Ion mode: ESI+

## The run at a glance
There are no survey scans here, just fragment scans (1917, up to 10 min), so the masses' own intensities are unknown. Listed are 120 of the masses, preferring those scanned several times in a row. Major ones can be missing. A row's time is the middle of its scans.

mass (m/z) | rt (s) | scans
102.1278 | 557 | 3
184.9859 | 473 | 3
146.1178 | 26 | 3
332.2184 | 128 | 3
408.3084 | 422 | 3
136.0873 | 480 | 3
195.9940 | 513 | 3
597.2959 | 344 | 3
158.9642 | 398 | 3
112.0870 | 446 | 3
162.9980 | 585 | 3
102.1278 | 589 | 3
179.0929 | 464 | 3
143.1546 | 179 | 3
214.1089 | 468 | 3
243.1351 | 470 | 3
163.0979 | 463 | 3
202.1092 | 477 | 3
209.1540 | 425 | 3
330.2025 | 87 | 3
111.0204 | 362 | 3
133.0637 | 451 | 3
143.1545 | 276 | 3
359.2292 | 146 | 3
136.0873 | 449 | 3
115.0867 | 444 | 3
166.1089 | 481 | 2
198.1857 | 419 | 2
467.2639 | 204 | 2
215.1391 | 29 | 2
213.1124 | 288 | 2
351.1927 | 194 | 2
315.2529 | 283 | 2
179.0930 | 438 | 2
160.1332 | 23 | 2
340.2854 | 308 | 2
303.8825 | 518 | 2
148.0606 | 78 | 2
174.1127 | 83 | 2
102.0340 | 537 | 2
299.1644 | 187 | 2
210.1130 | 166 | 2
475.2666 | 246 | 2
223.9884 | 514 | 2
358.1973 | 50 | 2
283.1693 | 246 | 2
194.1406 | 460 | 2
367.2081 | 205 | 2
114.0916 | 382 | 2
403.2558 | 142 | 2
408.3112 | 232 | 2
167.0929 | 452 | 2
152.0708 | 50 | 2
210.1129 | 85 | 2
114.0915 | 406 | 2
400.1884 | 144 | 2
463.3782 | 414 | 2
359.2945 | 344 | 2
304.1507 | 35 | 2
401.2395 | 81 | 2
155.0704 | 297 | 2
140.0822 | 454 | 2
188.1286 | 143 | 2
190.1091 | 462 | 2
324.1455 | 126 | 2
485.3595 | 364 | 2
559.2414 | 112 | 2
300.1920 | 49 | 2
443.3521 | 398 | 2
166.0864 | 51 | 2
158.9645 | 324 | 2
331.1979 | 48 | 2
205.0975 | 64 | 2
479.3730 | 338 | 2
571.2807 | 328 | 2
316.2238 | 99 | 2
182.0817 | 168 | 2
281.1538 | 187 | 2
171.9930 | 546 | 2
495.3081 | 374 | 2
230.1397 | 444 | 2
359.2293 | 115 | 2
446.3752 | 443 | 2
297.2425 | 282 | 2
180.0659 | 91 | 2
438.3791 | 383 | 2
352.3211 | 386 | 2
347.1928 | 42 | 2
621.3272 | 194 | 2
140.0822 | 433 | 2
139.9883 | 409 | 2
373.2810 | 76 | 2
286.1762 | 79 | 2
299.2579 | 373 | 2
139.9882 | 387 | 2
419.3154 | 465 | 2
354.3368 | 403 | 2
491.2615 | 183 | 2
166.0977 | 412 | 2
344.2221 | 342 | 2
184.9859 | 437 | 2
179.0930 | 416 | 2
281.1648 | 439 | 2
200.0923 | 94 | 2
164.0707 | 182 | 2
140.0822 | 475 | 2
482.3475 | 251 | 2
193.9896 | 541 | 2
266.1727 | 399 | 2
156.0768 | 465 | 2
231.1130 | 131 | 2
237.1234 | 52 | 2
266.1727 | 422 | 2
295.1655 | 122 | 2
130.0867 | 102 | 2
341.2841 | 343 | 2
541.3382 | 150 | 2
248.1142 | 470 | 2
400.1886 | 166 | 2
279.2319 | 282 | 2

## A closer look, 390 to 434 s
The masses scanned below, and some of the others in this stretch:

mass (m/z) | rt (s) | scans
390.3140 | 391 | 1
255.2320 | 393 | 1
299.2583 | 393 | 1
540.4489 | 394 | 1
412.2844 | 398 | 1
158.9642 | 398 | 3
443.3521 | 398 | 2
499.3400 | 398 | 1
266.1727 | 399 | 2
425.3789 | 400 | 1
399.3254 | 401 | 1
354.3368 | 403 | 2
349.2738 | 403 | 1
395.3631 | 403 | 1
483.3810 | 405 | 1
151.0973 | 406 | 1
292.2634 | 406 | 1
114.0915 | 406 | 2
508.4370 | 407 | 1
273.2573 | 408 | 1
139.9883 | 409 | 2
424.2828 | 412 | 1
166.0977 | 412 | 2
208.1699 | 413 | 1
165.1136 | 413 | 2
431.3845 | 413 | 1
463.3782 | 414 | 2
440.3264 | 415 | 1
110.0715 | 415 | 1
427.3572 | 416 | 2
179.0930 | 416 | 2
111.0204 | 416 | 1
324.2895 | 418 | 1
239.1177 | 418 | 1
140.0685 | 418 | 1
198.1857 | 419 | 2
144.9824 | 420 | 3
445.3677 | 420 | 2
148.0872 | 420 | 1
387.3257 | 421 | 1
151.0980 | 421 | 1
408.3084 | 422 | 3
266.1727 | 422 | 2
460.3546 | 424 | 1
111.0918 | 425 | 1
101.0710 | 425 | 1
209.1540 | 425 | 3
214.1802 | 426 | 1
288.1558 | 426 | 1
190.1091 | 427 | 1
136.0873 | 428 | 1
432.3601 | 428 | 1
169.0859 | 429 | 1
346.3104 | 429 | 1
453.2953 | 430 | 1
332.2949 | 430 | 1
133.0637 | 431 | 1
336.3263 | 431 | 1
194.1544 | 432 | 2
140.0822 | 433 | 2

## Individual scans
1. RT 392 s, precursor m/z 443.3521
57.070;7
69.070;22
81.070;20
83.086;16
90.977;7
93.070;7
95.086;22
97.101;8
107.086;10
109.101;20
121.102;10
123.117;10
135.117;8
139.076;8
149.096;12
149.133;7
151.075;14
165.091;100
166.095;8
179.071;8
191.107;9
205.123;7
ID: The ion is C29H47O3+. This scan alone may not settle the call.
Peak formulas, by exact mass:
- m/z 205.123 C13H17O2+
- m/z 191.107 C12H15O2+
- m/z 179.071 C10H11O3+
- m/z 165.091 C10H13O2+
- m/z 151.075 C9H11O2+
- m/z 149.133 C11H17+
- m/z 149.096 C10H13O+
- m/z 139.076 C8H11O2+
- m/z 135.117 C10H15+
- m/z 123.117 C9H15+
- m/z 121.102 C9H13+
- m/z 109.101 C8H13+
- m/z 107.086 C8H11+
- m/z 97.101 C7H13+
- m/z 95.086 C7H11+
- m/z 93.070 C7H9+
- m/z 83.086 C6H11+
- m/z 81.070 C6H9+
- m/z 69.070 C5H9+
- m/z 57.070 C4H9+

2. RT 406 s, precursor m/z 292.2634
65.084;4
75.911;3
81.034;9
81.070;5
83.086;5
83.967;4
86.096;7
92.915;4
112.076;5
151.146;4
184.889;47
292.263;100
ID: Best ion formula, uncertain: C19H34NO+.

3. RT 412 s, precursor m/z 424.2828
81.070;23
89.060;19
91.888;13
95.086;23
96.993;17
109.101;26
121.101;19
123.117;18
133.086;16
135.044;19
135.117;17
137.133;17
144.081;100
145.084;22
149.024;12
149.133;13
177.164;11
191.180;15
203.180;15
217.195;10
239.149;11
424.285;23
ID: By mass alone: 149.133 C11H17+, 144.081 C10H10N+, 137.133 C10H17+, 135.117 C10H15+, 133.086 C6H13O3+, 123.117 C9H15+, 121.101 C9H13+, 109.101 C8H13+, 95.086 C7H11+, 89.060 C4H9O2+, 81.070 C6H9+. Candidate ion formulas, none certain: C20H43NO6P+ 0.49.

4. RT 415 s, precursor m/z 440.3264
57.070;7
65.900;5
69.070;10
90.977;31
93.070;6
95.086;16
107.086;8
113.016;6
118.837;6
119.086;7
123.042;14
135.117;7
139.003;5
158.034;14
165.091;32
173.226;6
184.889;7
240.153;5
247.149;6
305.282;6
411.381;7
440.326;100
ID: By mass alone: 135.117 C10H15+, 119.086 C9H11+, 107.086 C8H11+, 95.086 C7H11+, 93.070 C7H9+, 69.070 C5H9+, 57.070 C4H9+.

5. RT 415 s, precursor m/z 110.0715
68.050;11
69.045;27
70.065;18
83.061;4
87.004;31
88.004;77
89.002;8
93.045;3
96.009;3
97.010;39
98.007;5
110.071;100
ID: The ion is C5H8N3+. This scan alone may not settle the call.

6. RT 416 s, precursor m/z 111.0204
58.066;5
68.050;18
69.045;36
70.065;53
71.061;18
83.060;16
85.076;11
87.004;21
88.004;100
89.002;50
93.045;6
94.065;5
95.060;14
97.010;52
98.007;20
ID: No annotation.

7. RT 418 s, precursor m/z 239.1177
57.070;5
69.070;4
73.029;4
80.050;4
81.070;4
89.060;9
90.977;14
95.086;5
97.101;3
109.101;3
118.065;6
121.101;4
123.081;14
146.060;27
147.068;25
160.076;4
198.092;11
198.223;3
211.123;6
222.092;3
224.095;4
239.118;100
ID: The ion is C15H15N2O+. This scan alone may not settle the call.
Peak formulas, by exact mass:
- m/z 239.118 C15H15N2O+ (precursor)
- m/z 224.095 C14H12N2O+•
- m/z 222.092 C15H12NO+
- m/z 211.123 C14H15N2+
- m/z 198.092 C13H12NO+
- m/z 160.076 C10H10NO+
- m/z 147.068 C9H9NO+•
- m/z 146.060 C9H8NO+
- m/z 123.081 C8H11O+
- m/z 118.065 C8H8N+
- m/z 95.086 C7H11+
- m/z 81.070 C6H9+
- m/z 80.050 C5H6N+
- m/z 69.070 C5H9+
- m/z 57.070 C4H9+

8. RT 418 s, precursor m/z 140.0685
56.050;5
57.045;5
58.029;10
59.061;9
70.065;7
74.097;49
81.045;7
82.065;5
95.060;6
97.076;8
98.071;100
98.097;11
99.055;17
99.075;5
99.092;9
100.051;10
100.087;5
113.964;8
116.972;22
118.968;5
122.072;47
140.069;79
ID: By mass alone: 100.051 C3H6N3O+, 99.055 C4H7N2O+, 98.071 C4H8N3+, 95.060 C5H7N2+, 81.045 C4H5N2+, 70.065 C4H8N+, 59.061 C2H7N2+, 58.029 C2H4NO+, 56.050 C3H6N+.

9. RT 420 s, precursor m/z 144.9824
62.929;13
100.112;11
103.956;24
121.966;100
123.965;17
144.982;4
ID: Reads as inorganic or metal-containing ion.

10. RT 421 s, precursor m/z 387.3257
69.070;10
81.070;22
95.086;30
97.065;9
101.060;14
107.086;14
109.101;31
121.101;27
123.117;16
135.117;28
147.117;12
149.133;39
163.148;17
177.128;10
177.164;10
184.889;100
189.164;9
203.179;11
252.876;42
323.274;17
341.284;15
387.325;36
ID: Best ion formula, uncertain: C26H43O2+.
Peak formulas, by exact mass:
- m/z 387.325 C26H43O2+ (precursor)
- m/z 341.284 C24H37O+
- m/z 323.274 C24H35+
- m/z 203.179 C15H23+
- m/z 189.164 C14H21+
- m/z 177.164 C13H21+
- m/z 177.128 C12H17O+
- m/z 163.148 C12H19+
- m/z 149.133 C11H17+
- m/z 147.117 C11H15+
- m/z 135.117 C10H15+
- m/z 123.117 C9H15+
- m/z 121.101 C9H13+
- m/z 109.101 C8H13+
- m/z 107.086 C8H11+
- m/z 101.060 C5H9O2+
- m/z 97.065 C6H9O+
- m/z 95.086 C7H11+
- m/z 81.070 C6H9+
- m/z 69.070 C5H9+

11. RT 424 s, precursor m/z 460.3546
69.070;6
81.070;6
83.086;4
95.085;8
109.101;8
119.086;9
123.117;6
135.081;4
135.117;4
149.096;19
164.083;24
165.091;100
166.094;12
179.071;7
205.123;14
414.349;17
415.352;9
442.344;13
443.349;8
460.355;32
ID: Mass differences fit H2O to 442.344, CH2O2 to 414.349. Candidate ion formulas, none certain: C25H51NO4P+ 0.51; C27H46N3O3+ 0.48. If right, neutral C25H50NO4P, [M+H]+. If C25H51NO4P+: assigned product ions: 149.096 C10H13O+, 135.117 C10H15+, 135.081 C9H11O+, 123.117 C9H15+, 119.086 C9H11+, 109.101 C8H13+, 95.085 C7H11+, 83.086 C6H11+, 81.070 C6H9+, 69.070 C5H9+.

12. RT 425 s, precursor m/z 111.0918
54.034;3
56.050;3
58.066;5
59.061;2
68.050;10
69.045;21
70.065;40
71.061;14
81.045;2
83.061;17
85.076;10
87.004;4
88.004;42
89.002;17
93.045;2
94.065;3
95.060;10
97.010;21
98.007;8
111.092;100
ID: The ion is C6H11N2+.
Peak formulas, by exact mass:
- m/z 111.092 C6H11N2+ (precursor)
- m/z 95.060 C5H7N2+
- m/z 94.065 C6H8N+
- m/z 85.076 C4H9N2+
- m/z 83.061 C4H7N2+
- m/z 81.045 C4H5N2+
- m/z 71.061 C3H7N2+
- m/z 70.065 C4H8N+
- m/z 69.045 C3H5N2+
- m/z 68.050 C4H6N+
- m/z 59.061 C2H7N2+
- m/z 58.066 C3H8N+
- m/z 56.050 C3H6N+
- m/z 54.034 C3H4N+

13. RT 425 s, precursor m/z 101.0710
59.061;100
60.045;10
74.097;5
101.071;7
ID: Likely formula C4H8N2O ([M+H]+, ion C4H9N2O+).
Peak formulas, by exact mass:
- m/z 101.071 C4H9N2O+ (precursor)
- m/z 60.045 C2H6NO+
- m/z 59.061 C2H7N2+
Structure candidates for C4H8N2O [M+H]+, most likely first:
- N-(1-aminoethylidene)acetamide, CC(=O)N=C(C)N, p=0.20
- N-(methyliminomethyl)acetamide, CN=CNC(C)=O, p=0.05
- other, p=0.75

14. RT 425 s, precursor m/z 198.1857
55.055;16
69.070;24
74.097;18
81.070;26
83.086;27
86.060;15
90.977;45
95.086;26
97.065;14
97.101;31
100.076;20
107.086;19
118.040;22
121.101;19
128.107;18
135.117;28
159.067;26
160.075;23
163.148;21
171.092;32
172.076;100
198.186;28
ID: Likely formula C12H23NO ([M+H]+, ion C12H24NO+).
Peak formulas, by exact mass:
- m/z 198.186 C12H24NO+ (precursor)
- m/z 163.148 C12H19+
- m/z 135.117 C10H15+
- m/z 128.107 C7H14NO+
- m/z 121.101 C9H13+
- m/z 107.086 C8H11+
- m/z 100.076 C5H10NO+
- m/z 97.101 C7H13+
- m/z 97.065 C6H9O+
- m/z 95.086 C7H11+
- m/z 86.060 C4H8NO+
- m/z 83.086 C6H11+
- m/z 81.070 C6H9+
- m/z 74.097 C4H12N+
- m/z 69.070 C5H9+
- m/z 55.055 C4H7+

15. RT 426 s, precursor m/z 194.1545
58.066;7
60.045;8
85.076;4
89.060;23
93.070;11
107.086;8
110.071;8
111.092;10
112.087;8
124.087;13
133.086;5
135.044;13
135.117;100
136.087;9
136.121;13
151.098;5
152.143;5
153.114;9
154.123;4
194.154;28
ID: Best ion formula, uncertain: C12H20NO+. The call may need more than this one scan.
Peak formulas, by exact mass:
- m/z 194.154 C12H20NO+ (precursor)
- m/z 154.123 C9H16NO+
- m/z 152.143 C10H18N+
- m/z 135.117 C10H15+
- m/z 107.086 C8H11+
- m/z 93.070 C7H9+
- m/z 60.045 C2H6NO+
- m/z 58.066 C3H8N+

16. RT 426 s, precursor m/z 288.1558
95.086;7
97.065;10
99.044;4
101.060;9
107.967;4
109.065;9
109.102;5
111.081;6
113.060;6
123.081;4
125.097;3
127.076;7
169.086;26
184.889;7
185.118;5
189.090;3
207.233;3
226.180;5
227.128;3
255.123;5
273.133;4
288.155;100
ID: By mass alone: 127.076 C7H11O2+, 125.097 C8H13O+, 123.081 C8H11O+, 113.060 C6H9O2+, 111.081 C7H11O+, 109.102 C8H13+, 109.065 C7H9O+, 101.060 C5H9O2+, 99.044 C5H7O2+, 97.065 C6H9O+, 95.086 C7H11+. Candidate ion formulas, none certain: C12H22N3O5+ 0.09.

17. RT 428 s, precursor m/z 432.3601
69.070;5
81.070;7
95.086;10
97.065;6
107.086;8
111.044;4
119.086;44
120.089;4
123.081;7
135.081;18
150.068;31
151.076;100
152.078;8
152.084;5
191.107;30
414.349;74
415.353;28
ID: Mass differences fit H2O to 414.349. By mass alone: 151.076 C9H11O2+, 135.081 C9H11O+, 123.081 C8H11O+, 119.086 C9H11+, 107.086 C8H11+, 97.065 C6H9O+, 95.086 C7H11+, 81.070 C6H9+. Candidate ion formulas, none certain: C24H51NO3P+ 0.24.

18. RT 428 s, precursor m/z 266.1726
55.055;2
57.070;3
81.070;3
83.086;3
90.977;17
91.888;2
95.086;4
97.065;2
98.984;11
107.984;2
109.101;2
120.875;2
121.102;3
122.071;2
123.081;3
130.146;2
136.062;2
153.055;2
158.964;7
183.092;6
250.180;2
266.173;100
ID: The ion is C13H25NNaO3+. This ion alone may not settle the call.

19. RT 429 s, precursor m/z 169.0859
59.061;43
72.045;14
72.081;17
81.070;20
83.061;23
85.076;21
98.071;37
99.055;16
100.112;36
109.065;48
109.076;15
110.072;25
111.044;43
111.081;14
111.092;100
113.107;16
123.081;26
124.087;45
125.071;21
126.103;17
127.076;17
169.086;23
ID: Mass differences fit C2H2O to 127.076, CH2O2 to 123.081, C2H4O2 to 109.065. By mass alone: 127.076 C7H11O2+, 125.071 C6H9N2O+, 124.087 C6H10N3+, 123.081 C8H11O+, 111.092 C6H11N2+, 111.081 C7H11O+, 111.044 C6H7O2+, 110.072 C5H8N3+, 109.076 C6H9N2+, 109.065 C7H9O+, 99.055 C4H7N2O+, 98.071 C4H8N3+, 81.070 C6H9+, 59.061 C2H7N2+.

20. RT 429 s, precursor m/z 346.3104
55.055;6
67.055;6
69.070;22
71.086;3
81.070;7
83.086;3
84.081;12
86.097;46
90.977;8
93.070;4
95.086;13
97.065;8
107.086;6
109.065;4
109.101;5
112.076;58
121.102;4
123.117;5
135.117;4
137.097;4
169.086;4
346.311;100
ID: Likely formula C23H39NO ([M+H]+, ion C23H40NO+).
Peak formulas, by exact mass:
- m/z 346.311 C23H40NO+ (precursor)
- m/z 137.097 C9H13O+
- m/z 135.117 C10H15+
- m/z 123.117 C9H15+
- m/z 121.102 C9H13+
- m/z 112.076 C6H10NO+
- m/z 109.101 C8H13+
- m/z 109.065 C7H9O+
- m/z 107.086 C8H11+
- m/z 97.065 C6H9O+
- m/z 95.086 C7H11+
- m/z 93.070 C7H9+
- m/z 86.097 C5H12N+
- m/z 84.081 C5H10N+
- m/z 83.086 C6H11+
- m/z 81.070 C6H9+
- m/z 71.086 C5H11+
- m/z 69.070 C5H9+
- m/z 67.055 C5H7+
- m/z 55.055 C4H7+

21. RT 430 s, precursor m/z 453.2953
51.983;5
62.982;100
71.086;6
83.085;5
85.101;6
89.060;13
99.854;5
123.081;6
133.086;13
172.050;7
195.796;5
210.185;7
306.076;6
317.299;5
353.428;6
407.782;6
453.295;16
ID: By mass alone: 133.086 C6H13O3+, 123.081 C8H11O+, 89.060 C4H9O2+, 85.101 C6H13+, 83.085 C6H11+, 71.086 C5H11+.

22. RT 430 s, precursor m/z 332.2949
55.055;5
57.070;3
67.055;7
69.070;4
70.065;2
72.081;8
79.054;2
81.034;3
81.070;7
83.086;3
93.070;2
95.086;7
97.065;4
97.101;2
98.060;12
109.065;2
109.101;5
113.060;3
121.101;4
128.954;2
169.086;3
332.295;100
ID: Tentatively the lipid FA 18:3 amide of pyrrolidine (C22H37NO, [M+H]+).
Peak formulas, by exact mass:
- m/z 332.295 C22H38NO+ (precursor)
- m/z 121.101 C9H13+
- m/z 109.101 C8H13+
- m/z 109.065 C7H9O+
- m/z 98.060 C5H8NO+
- m/z 97.101 C7H13+
- m/z 97.065 C6H9O+
- m/z 95.086 C7H11+
- m/z 93.070 C7H9+
- m/z 83.086 C6H11+
- m/z 81.070 C6H9+
- m/z 81.034 C5H5O+
- m/z 79.054 C6H7+
- m/z 72.081 C4H10N+
- m/z 70.065 C4H8N+
- m/z 69.070 C5H9+
- m/z 67.055 C5H7+
- m/z 57.070 C4H9+
- m/z 55.055 C4H7+

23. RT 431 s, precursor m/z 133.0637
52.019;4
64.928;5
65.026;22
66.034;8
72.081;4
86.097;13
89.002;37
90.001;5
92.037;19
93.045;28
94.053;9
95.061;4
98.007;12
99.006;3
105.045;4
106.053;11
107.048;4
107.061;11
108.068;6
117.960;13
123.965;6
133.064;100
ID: Mass differences fit HCN to 106.053. By mass alone: 105.045 C6H5N2+, 93.045 C5H5N2+, 86.097 C5H12N+, 72.081 C4H10N+, 66.034 C4H4N+.

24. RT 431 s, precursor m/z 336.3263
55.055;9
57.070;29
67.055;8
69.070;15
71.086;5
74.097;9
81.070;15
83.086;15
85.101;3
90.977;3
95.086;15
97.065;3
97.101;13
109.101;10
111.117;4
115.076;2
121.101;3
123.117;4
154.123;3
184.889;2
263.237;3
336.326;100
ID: Likely the lipid FA 18:2 amide of isobutylamine (C22H41NO, [M+H]+).
Peak formulas, by exact mass:
- m/z 336.326 C22H42NO+ (precursor)
- m/z 263.237 C18H31O+
- m/z 154.123 C9H16NO+
- m/z 123.117 C9H15+
- m/z 121.101 C9H13+
- m/z 111.117 C8H15+
- m/z 109.101 C8H13+
- m/z 97.101 C7H13+
- m/z 97.065 C6H9O+
- m/z 95.086 C7H11+
- m/z 85.101 C6H13+
- m/z 83.086 C6H11+
- m/z 81.070 C6H9+
- m/z 74.097 C4H12N+
- m/z 71.086 C5H11+
- m/z 69.070 C5H9+
- m/z 67.055 C5H7+
- m/z 57.070 C4H9+
- m/z 55.055 C4H7+

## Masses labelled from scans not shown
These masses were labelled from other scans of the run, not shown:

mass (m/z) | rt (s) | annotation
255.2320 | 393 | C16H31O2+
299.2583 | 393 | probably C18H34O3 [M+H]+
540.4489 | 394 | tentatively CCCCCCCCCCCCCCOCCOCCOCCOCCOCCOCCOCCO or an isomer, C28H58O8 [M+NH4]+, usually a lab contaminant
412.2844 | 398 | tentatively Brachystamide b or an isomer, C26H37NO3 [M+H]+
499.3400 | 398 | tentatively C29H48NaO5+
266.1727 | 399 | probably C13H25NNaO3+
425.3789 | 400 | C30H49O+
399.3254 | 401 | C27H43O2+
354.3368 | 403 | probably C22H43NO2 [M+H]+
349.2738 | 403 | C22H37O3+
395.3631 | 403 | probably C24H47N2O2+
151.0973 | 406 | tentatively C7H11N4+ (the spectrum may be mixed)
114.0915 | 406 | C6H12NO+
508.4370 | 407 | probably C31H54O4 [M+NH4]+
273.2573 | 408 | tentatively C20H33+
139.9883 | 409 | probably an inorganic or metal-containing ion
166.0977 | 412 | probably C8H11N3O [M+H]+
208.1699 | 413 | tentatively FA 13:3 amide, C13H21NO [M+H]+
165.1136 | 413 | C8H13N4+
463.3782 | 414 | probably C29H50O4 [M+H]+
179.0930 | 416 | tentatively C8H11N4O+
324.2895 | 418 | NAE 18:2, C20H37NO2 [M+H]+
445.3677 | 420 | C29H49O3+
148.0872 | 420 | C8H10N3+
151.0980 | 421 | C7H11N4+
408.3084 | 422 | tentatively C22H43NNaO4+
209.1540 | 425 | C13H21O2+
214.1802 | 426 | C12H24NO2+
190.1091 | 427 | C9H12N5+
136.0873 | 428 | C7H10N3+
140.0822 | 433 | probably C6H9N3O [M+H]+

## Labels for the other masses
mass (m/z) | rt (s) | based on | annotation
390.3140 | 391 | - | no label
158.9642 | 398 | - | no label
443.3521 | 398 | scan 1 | probably C29H47O3+
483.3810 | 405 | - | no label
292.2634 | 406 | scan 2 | tentatively C19H34NO+
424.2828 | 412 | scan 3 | no label
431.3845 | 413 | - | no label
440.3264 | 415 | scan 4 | no label
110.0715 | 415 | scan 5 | probably C5H8N3+
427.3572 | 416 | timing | probably [M+H-2H2O]+ of the molecule that gives 463.3782 (C29H50O4)
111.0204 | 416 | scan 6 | no label
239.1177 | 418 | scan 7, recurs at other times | probably C15H15N2O+ (perhaps background, or a peak's tail)
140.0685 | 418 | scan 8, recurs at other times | no label (perhaps background, or a peak's tail)
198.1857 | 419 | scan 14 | probably C12H23NO [M+H]+
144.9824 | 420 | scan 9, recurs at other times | probably an inorganic or metal-containing ion (perhaps background, or a peak's tail)
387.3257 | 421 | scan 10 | tentatively C26H43O2+
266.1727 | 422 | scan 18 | probably C13H25NNaO3+
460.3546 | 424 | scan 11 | no label
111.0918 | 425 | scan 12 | C6H11N2+
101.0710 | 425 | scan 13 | probably C4H8N2O [M+H]+
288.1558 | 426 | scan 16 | no label
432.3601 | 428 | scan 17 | no label
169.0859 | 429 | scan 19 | no label
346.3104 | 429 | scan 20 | probably C23H39NO [M+H]+
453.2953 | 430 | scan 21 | no label
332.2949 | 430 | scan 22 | tentatively FA 18:3 amide of pyrrolidine, C22H37NO [M+H]+
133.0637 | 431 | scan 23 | no label
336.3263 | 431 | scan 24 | likely FA 18:2 amide of isobutylamine, C22H41NO [M+H]+
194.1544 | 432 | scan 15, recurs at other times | tentatively C12H20NO+ (perhaps background, or a peak's tail)

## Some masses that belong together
- At 414 s, 2 masses probably come from one molecule, C29H50O4: 463.3782 [M+H]+ and 427.3572 [M+H-2H2O]+.